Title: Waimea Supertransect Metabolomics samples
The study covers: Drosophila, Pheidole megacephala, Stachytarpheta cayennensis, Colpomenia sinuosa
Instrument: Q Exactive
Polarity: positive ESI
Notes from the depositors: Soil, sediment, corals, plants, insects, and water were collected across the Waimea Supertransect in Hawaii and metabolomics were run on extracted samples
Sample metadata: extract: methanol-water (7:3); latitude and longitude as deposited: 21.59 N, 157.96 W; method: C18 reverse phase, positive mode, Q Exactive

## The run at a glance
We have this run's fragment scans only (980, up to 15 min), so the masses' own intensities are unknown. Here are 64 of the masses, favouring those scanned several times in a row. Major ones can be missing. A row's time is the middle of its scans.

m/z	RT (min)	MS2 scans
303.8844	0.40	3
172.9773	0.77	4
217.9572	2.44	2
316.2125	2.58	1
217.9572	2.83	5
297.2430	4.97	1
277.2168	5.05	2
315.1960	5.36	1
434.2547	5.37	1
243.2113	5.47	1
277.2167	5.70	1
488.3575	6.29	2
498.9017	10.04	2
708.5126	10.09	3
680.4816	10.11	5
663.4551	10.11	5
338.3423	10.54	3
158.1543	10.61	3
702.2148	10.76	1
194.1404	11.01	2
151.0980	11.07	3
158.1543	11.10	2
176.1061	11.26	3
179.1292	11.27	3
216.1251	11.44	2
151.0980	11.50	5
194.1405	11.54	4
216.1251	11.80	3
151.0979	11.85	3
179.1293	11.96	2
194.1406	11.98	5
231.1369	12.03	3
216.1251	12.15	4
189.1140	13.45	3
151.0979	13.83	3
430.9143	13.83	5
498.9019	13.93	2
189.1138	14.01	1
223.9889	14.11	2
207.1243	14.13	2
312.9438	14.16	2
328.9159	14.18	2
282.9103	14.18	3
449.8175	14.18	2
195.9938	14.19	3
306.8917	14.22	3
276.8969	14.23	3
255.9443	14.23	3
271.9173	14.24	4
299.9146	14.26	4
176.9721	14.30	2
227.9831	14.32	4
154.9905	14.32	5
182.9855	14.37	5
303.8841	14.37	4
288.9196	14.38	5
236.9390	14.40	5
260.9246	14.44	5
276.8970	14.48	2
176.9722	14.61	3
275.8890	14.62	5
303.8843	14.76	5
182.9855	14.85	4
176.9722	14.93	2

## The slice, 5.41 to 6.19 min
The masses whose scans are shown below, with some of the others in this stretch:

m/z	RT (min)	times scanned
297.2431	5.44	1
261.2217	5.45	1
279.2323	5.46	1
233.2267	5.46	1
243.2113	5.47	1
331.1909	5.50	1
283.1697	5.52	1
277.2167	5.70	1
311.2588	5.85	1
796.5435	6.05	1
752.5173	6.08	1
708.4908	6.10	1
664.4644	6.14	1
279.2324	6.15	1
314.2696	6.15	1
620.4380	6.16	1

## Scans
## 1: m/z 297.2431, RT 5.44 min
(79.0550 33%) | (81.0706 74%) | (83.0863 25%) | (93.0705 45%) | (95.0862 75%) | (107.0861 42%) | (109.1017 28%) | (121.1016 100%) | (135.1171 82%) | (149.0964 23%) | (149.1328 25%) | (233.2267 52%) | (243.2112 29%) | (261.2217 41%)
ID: Ion formula C18H33O3+; adduct and structure open.
Peak assignments:
79.0550 = C6H7+
81.0706 = C6H9+
83.0863 = C6H11+
93.0705 = C7H9+
95.0862 = C7H11+
107.0861 = C8H11+
109.1017 = C8H13+
121.1016 = C9H13+
135.1171 = C10H15+
149.0964 = C10H13O+
149.1328 = C11H17+
233.2267 = C17H29+
243.2112 = C18H27+
261.2217 = C18H29O+

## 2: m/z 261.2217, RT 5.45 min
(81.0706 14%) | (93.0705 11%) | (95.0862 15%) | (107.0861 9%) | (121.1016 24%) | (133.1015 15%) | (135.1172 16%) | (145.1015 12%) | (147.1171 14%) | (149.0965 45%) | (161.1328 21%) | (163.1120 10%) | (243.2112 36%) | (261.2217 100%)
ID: Ion formula C18H29O+; adduct and structure open.
Peak assignments:
81.0706 = C6H9+
93.0705 = C7H9+
95.0862 = C7H11+
107.0861 = C8H11+
121.1016 = C9H13+
133.1015 = C10H13+
135.1172 = C10H15+
145.1015 = C11H13+
147.1171 = C11H15+
149.0965 = C10H13O+
161.1328 = C12H17+
163.1120 = C11H15O+
243.2112 = C18H27+
261.2217 = C18H29O+ precursor

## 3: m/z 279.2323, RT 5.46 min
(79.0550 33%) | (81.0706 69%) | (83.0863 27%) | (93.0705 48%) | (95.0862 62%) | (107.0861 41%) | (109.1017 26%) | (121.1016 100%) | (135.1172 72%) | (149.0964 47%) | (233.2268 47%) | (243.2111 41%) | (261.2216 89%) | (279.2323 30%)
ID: Ion formula C18H31O2+; adduct and structure open.
Peak assignments:
79.0550 = C6H7+
81.0706 = C6H9+
83.0863 = C6H11+
93.0705 = C7H9+
95.0862 = C7H11+
107.0861 = C8H11+
109.1017 = C8H13+
121.1016 = C9H13+
135.1172 = C10H15+
149.0964 = C10H13O+
233.2268 = C17H29+
243.2111 = C18H27+
261.2216 = C18H29O+
279.2323 = C18H31O2+ precursor

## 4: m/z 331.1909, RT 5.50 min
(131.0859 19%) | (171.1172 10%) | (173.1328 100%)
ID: Ion formula C20H27O4+; adduct and structure open.
Peak assignments:
131.0859 = C10H11+
171.1172 = C13H15+
173.1328 = C13H17+

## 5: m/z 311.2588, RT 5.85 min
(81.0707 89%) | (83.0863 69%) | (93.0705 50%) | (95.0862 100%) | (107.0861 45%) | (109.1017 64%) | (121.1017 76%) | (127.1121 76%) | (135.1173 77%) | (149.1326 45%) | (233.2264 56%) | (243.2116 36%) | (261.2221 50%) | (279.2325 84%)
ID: Ion formula C19H35O3+; adduct and structure open.
Peak assignments:
81.0707 = C6H9+
83.0863 = C6H11+
93.0705 = C7H9+
95.0862 = C7H11+
107.0861 = C8H11+
109.1017 = C8H13+
121.1017 = C9H13+
127.1121 = C8H15O+
135.1173 = C10H15+
149.1326 = C11H17+
233.2264 = C17H29+
243.2116 = C18H27+
261.2221 = C18H29O+
279.2325 = C18H31O2+

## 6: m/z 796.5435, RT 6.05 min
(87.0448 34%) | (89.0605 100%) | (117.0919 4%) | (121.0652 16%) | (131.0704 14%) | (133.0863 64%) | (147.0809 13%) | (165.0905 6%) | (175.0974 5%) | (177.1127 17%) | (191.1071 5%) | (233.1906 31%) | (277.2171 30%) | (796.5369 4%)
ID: Likely formula C40H74O14 ([M+NH4]+, ion C40H78NO14+).
Peak assignments:
87.0448 = C4H7O2+
89.0605 = C4H9O2+
117.0919 = C6H13O2+
121.0652 = C8H9O+
131.0704 = C6H11O3+
133.0863 = C6H13O3+
147.0809 = C10H11O+
175.0974 = C8H15O4+
177.1127 = C8H17O4+
191.1071 = C12H15O2+
233.1906 = C16H25O+
277.2171 = C18H29O2+
796.5369 = C40H78NO14+ precursor
Ranked candidates for C40H74O14 [M+NH4]+:
Triton X-100.13, CC(C)(C)CC(C)(C)c1ccc(OCCOCCOCCOCCOCCOCCOCCOCCOCCOCCOCCOCCOCCO)cc1 (48%)
CCCCCCCCc1ccc(OCCOCCOCCOCCOCCOCCOCCOCCOCCOCCOCCOCCOCCO)cc1 (15%)
something else (37%)

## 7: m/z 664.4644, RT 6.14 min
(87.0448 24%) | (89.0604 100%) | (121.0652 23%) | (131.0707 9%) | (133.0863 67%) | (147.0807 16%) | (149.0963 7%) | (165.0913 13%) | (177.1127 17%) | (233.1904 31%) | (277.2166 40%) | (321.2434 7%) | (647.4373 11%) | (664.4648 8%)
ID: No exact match. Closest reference: Nonoxynol-9, CCCCCCCCCc1ccc(OCCOCCOCCOCCOCCOCCOCCOCCOCCO)cc1 ([M+NH4]+ 634.4525), shifted by +30.0106 (+CH2O). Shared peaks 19, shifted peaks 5. Likely C34H62O11, observed as [M+NH4]+. Treat the relationship as a lead only.
Peak assignments:
87.0448 = C4H7O2+
89.0604 = C4H9O2+
121.0652 = C8H9O+
131.0707 = C6H11O3+
133.0863 = C6H13O3+
147.0807 = C10H11O+
149.0963 = C10H13O+
165.0913 = C10H13O2+
177.1127 = C8H17O4+
277.2166 = C18H29O2+
321.2434 = C20H33O3+
647.4373 = C34H63O11+
664.4648 = C34H66NO11+ precursor

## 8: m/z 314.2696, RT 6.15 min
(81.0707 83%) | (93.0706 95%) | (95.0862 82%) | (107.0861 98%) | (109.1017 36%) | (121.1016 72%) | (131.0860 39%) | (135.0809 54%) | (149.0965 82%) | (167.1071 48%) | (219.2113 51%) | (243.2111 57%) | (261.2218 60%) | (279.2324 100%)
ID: Likely formula C18H32O3 ([M+NH4]+, ion C18H36NO3+).
Peak assignments:
81.0707 = C6H9+
93.0706 = C7H9+
95.0862 = C7H11+
107.0861 = C8H11+
109.1017 = C8H13+
121.1016 = C9H13+
131.0860 = C10H11+
135.0809 = C9H11O+
149.0965 = C10H13O+
167.1071 = C10H15O2+
219.2113 = C16H27+
243.2111 = C18H27+
261.2218 = C18H29O+
279.2324 = C18H31O2+

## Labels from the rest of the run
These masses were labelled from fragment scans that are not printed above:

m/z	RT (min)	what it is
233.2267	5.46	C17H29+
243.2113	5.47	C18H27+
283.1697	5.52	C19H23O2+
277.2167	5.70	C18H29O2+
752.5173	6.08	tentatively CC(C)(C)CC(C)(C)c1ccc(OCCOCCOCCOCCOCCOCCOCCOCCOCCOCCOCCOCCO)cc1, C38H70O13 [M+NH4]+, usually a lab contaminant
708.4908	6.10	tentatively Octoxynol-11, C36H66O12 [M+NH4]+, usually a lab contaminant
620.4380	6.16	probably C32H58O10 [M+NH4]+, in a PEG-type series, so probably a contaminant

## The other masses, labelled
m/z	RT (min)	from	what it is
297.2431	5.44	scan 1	C18H33O3+
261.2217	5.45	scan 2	C18H29O+
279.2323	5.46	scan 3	C18H31O2+
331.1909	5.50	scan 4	C20H27O4+
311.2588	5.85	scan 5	C19H35O3+
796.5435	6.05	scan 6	probably C40H74O14 [M+NH4]+, in a PEG-type series, so probably a contaminant
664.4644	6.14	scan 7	probably C34H62O11 [M+NH4]+, in a PEG-type series, so probably a contaminant
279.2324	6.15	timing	probably [M+H-H2O]+ of the molecule that gives 314.2696 (C18H32O3)
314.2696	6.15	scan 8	probably C18H32O3 [M+NH4]+

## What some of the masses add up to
- At 6.15 min, 2 masses probably come from one molecule, C18H32O3: 314.2696 [M+NH4]+ and 279.2324 [M+H-H2O]+.